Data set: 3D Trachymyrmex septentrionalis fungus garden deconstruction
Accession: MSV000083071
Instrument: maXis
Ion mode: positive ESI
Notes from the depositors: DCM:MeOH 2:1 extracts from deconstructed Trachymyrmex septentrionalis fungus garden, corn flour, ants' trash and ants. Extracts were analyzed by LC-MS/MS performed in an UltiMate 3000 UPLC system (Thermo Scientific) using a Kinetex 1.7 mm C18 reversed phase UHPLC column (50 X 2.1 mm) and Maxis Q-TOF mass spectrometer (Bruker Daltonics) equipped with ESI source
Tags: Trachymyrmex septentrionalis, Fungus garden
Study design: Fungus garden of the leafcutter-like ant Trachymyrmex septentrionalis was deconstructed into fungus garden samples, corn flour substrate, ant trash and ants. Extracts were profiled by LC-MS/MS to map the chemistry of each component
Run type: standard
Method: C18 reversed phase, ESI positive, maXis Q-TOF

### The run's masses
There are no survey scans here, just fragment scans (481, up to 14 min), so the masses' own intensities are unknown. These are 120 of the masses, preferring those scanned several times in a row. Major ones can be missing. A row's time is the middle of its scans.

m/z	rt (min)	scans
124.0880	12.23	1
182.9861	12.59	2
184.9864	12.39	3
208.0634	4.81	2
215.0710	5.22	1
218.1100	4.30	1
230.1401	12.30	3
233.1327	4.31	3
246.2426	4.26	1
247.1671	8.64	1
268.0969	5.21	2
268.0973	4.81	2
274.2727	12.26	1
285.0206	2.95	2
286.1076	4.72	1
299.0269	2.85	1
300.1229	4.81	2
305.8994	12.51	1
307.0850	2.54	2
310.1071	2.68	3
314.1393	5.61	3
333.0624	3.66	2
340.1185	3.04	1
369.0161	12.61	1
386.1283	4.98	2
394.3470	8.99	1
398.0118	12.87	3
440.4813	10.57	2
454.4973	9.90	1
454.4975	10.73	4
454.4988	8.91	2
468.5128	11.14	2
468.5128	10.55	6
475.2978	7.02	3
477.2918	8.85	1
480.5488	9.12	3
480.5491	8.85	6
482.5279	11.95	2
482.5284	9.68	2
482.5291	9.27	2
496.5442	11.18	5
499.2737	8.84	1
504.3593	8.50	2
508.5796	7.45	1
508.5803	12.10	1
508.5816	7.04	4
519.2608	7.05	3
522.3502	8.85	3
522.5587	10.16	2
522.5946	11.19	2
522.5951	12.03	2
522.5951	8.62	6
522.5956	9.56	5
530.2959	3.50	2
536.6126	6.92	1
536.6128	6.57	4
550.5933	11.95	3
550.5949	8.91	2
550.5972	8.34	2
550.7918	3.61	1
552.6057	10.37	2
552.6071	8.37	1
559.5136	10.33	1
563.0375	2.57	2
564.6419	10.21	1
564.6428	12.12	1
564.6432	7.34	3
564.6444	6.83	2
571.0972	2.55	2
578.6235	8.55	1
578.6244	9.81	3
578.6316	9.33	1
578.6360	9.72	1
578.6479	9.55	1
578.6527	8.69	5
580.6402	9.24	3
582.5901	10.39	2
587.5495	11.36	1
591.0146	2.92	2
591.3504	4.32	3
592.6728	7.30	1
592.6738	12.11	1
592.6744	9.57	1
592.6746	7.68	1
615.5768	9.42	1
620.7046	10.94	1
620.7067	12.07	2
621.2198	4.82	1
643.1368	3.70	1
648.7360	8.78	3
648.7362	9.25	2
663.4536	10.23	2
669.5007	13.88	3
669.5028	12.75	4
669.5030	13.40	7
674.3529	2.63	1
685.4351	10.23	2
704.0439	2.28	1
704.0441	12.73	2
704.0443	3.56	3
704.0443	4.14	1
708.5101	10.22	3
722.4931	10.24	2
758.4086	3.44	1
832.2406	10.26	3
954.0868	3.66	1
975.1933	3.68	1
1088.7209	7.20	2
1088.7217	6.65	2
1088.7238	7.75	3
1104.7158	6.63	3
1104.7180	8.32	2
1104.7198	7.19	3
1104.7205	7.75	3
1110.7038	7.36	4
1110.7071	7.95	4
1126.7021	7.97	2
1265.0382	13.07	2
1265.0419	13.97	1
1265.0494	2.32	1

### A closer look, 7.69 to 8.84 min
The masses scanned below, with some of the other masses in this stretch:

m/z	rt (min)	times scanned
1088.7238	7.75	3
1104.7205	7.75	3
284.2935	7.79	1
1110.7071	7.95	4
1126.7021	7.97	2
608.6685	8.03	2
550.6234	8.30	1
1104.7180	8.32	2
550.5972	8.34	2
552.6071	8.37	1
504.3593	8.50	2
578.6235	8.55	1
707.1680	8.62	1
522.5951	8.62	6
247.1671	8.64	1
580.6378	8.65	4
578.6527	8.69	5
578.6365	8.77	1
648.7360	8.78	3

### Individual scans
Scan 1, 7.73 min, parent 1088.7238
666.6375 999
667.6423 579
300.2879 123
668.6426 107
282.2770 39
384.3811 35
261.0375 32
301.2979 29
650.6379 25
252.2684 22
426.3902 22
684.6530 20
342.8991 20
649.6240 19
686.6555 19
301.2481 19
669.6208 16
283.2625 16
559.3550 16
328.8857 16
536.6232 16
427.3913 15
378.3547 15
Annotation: Tentative composition C54H107NO18P+. Class: Sphingolipids.
Candidates for C54H106NO18P [M+H]+, with the chance of each: MIPC t18:0/24:0, CCCCCCCCCCCCCCCCCCCCCCC(O)C(=O)NC(COP(=O)(O)OC1C(O)C(O)C(O)C(O)C1OC1OC(CO)C(O)C(O)C1O)C(O)C(O)CCCCCCCCCCCCCC: 0.16; none of these: 0.84

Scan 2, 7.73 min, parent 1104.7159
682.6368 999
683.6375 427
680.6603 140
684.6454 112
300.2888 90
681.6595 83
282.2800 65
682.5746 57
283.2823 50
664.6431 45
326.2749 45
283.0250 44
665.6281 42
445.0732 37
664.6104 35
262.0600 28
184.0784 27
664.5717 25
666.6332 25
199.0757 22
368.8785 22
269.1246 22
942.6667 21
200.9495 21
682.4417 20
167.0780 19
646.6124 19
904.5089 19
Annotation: [M+H]+ of C54H106NO19P; a weak lead is MIPC-D (C24), CCCCCCCCCCCCCCCCCCCCCC(O)C(O)C(=O)NC(COP(=O)(O)OC1C(O)C(O)C(O)C(O)C1OC1OC(CO)C(O)C(O)C1O)C(O)C(O)CCCCCCCCCCCCCC or something close to it.
Candidates for C54H106NO19P [M+H]+, with the chance of each: MIPC-D (C24), CCCCCCCCCCCCCCCCCCCCCC(O)C(O)C(=O)NC(COP(=O)(O)OC1C(O)C(O)C(O)C(O)C1OC1OC(CO)C(O)C(O)C1O)C(O)C(O)CCCCCCCCCCCCCC: 0.16; none of these: 0.84
Assigned peaks: 282.2800 = C18H36NO+; 300.2888 = C18H38NO2+; 680.6603 = C43H86NO4+; 682.5746 = C37H81NO7P+; 682.6368 = C42H84NO5+; 684.6454 = C42H87NO3P+

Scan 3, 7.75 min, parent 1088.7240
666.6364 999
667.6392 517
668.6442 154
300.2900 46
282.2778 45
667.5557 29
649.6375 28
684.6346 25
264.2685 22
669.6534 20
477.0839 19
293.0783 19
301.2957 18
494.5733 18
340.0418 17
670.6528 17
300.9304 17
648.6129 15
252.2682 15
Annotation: Tentative composition C54H107NO18P+. Class: Sphingolipids.
Candidates for C54H106NO18P [M+H]+, with the chance of each: MIPC t18:0/24:0, CCCCCCCCCCCCCCCCCCCCCCC(O)C(=O)NC(COP(=O)(O)OC1C(O)C(O)C(O)C(O)C1OC1OC(CO)C(O)C(O)C1O)C(O)C(O)CCCCCCCCCCCCCC: 0.16; none of these: 0.84
Assigned peaks: 300.2900 = C18H38NO2+

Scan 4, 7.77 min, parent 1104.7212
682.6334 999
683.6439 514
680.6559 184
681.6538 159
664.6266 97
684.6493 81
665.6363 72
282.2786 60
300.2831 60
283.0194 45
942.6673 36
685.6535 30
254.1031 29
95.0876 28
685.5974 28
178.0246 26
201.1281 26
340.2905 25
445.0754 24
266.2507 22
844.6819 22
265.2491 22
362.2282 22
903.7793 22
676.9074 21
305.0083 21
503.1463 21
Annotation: [M+H]+ of C54H106NO19P; a weak lead is MIPC-D (C24), CCCCCCCCCCCCCCCCCCCCCC(O)C(O)C(=O)NC(COP(=O)(O)OC1C(O)C(O)C(O)C(O)C1OC1OC(CO)C(O)C(O)C1O)C(O)C(O)CCCCCCCCCCCCCC or something close to it.
Candidates for C54H106NO19P [M+H]+, with the chance of each: MIPC-D (C24), CCCCCCCCCCCCCCCCCCCCCC(O)C(O)C(=O)NC(COP(=O)(O)OC1C(O)C(O)C(O)C(O)C1OC1OC(CO)C(O)C(O)C1O)C(O)C(O)CCCCCCCCCCCCCC: 0.17; none of these: 0.83
Assigned peaks: 282.2786 = C18H36NO+; 664.6266 = C42H82NO4+; 680.6559 = C43H86NO4+; 682.6334 = C42H84NO5+

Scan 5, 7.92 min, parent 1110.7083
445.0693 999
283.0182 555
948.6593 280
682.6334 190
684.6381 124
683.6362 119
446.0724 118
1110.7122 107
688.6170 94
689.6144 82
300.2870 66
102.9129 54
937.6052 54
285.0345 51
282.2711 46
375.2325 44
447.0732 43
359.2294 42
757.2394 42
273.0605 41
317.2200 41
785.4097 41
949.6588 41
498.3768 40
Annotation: Tentative composition C54H106NNaO18P+. A better scan would help confirm this.
Assigned peaks: 682.6334 = C42H84NO5+; 689.6144 = C44H81O5+; 1110.7122 = C54H106NNaO18P+ (precursor)

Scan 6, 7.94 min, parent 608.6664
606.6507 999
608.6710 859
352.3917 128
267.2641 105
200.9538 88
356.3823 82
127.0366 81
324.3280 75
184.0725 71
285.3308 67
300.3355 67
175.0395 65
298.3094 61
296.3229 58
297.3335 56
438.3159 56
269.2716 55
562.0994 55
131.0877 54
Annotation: Tentative composition C41H86NO+. A better scan would help confirm this.

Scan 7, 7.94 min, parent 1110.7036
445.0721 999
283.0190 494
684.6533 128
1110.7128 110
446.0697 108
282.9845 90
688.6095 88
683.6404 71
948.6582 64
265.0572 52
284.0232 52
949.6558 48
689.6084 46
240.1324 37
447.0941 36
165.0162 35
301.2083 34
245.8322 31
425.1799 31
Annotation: Tentative composition C54H106NNaO18P+. A better scan would help confirm this.

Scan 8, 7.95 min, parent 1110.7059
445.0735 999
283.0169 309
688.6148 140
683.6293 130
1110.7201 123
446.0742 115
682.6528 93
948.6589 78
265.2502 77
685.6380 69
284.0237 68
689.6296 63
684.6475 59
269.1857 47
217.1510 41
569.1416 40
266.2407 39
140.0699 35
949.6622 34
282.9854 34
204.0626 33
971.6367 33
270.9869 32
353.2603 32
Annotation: Tentative composition C54H106NNaO18P+. Class: Sphingolipids. A better scan would help confirm this.
Assigned peaks: 265.2502 = C16H34NaO+; 684.6475 = C42H87NO3P+; 689.6296 = C41H85O7+; 1110.7201 = C54H106NNaO18P+ (precursor)

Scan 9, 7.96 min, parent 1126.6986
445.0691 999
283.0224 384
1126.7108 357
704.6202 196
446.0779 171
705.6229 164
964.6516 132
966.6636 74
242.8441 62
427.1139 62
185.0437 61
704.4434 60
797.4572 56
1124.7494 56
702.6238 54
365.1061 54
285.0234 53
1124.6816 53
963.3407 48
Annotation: Tentative composition C54H106NNaO19P+. A better scan would help confirm this.
Candidates for C54H106NO19P [M+Na]+, with the chance of each: MIPC-D (C24), CCCCCCCCCCCCCCCCCCCCCC(O)C(O)C(=O)NC(COP(=O)(O)OC1C(O)C(O)C(O)C(O)C1OC1OC(CO)C(O)C(O)C1O)C(O)C(O)CCCCCCCCCCCCCC: 0.16; none of these: 0.84
Assigned peaks: 185.0437 = C6H10NaO5+; 702.6238 = C41H84NO7+; 704.4434 = C32H66NO15+; 1126.7108 = C54H106NNaO19P+ (precursor)

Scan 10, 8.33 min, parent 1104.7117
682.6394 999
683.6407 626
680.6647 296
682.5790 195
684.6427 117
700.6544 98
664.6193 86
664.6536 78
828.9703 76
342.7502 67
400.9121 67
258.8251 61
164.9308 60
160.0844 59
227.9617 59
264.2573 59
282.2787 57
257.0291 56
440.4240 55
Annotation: [M+H]+ of C54H106NO19P; a weak lead is MIPC-D (C24), CCCCCCCCCCCCCCCCCCCCCC(O)C(O)C(=O)NC(COP(=O)(O)OC1C(O)C(O)C(O)C(O)C1OC1OC(CO)C(O)C(O)C1O)C(O)C(O)CCCCCCCCCCCCCC or something close to it.
Candidates for C54H106NO19P [M+H]+, with the chance of each: MIPC-D (C24), CCCCCCCCCCCCCCCCCCCCCC(O)C(O)C(=O)NC(COP(=O)(O)OC1C(O)C(O)C(O)C(O)C1OC1OC(CO)C(O)C(O)C1O)C(O)C(O)CCCCCCCCCCCCCC: 0.16; none of these: 0.84
Assigned peaks: 257.0291 = C10H9O8+; 282.2787 = C18H36NO+; 682.5790 = C37H81NO7P+; 682.6394 = C42H84NO5+

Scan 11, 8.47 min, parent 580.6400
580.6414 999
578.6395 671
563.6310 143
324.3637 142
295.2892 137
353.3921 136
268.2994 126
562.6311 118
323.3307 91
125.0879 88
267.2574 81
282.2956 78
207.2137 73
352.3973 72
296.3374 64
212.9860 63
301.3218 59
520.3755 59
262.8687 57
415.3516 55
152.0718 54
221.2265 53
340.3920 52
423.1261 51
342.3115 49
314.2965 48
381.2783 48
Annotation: Precursor loses H2O to 562.6311. Small ions: 152.0718 C8H10NO2+.

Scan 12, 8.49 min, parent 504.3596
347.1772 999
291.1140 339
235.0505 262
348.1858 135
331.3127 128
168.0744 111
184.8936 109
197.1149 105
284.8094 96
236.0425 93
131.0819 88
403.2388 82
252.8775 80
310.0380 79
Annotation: [M+NH4]+ of C30H47O3P; best candidate, uncertain: bis(2,4-ditert-butylphenyl) ethyl phosphite, CCOP(Oc1ccc(C(C)(C)C)cc1C(C)(C)C)Oc1ccc(C(C)(C)C)cc1C(C)(C)C. A better scan would help confirm this.
Candidates for C30H47O3P [M+NH4]+, with the chance of each: bis(2,4-ditert-butylphenyl) ethyl phosphite, CCOP(Oc1ccc(C(C)(C)C)cc1C(C)(C)C)Oc1ccc(C(C)(C)C)cc1C(C)(C)C: 0.58; none of these: 0.42
Assigned peaks: 291.1140 = C16H20O3P+; 347.1772 = C20H28O3P+; 348.1858 = C20H29O3P+•; 403.2388 = C24H36O3P+

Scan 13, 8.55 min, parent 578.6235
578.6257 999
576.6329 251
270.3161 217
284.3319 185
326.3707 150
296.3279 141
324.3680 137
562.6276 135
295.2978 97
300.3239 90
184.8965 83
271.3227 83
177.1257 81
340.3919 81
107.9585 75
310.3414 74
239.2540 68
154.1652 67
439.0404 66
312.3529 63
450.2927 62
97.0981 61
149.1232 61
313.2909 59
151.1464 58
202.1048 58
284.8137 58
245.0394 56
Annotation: Tentative composition C39H80NO+.

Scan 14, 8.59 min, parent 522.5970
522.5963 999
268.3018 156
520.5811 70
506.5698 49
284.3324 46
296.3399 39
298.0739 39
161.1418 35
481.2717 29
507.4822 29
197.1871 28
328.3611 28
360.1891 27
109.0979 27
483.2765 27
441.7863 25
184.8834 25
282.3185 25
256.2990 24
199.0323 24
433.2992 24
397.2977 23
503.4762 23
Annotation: Ion formula C36H76N+; adduct and structure open.

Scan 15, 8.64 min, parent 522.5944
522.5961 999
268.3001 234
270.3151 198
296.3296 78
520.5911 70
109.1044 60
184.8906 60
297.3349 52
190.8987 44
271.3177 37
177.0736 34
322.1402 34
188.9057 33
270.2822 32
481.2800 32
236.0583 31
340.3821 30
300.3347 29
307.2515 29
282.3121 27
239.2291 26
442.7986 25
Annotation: Tentative composition C36H76N+.

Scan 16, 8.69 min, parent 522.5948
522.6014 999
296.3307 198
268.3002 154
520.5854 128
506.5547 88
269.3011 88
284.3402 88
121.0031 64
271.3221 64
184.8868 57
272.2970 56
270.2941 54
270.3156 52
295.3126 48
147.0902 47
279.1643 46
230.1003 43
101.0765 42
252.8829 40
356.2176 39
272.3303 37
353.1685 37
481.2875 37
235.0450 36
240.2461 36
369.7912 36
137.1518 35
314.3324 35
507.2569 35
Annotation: Tentative composition C36H76N+.

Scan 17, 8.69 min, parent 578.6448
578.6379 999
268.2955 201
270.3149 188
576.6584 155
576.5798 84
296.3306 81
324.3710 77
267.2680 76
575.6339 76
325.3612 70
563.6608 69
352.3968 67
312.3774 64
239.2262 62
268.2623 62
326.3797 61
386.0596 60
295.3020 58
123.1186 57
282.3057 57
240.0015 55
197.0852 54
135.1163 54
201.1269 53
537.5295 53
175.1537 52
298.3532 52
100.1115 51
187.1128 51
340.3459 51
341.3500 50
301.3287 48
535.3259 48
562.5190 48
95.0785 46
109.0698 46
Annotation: Small ions: 100.1115 C6H14N+.

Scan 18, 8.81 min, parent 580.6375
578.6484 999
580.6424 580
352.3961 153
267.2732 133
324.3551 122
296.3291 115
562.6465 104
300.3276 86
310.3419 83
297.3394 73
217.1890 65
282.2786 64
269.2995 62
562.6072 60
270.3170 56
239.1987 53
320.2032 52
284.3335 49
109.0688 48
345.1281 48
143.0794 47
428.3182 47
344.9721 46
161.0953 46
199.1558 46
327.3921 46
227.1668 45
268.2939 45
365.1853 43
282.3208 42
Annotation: Tentative composition C39H82NO+. A better scan would help confirm this. Some main peaks are unassigned, so the spectrum may be mixed.

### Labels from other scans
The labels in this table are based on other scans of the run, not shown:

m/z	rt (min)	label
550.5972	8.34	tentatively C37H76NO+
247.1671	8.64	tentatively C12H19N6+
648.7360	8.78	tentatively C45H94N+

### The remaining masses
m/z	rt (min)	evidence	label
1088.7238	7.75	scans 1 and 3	tentatively C54H107NO18P+
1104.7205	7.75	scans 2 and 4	tentatively MIPC-D (C24) or an isomer, C54H106NO19P [M+H]+
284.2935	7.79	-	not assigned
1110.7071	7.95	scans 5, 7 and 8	tentatively C54H106NNaO18P+
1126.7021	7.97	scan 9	tentatively C54H106NNaO19P+
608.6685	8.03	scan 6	tentatively C41H86NO+
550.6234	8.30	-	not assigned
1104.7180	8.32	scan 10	tentatively MIPC-D (C24) or an isomer, C54H106NO19P [M+H]+
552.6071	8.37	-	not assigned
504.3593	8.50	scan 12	tentatively bis(2,4-ditert-butylphenyl) ethyl phosphite, C30H47O3P [M+NH4]+, usually a lab contaminant
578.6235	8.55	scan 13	tentatively C39H80NO+
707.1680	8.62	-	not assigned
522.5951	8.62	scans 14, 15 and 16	probably C36H76N+
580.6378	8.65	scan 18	tentatively C39H82NO+ (the spectrum may be mixed)
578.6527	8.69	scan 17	not assigned
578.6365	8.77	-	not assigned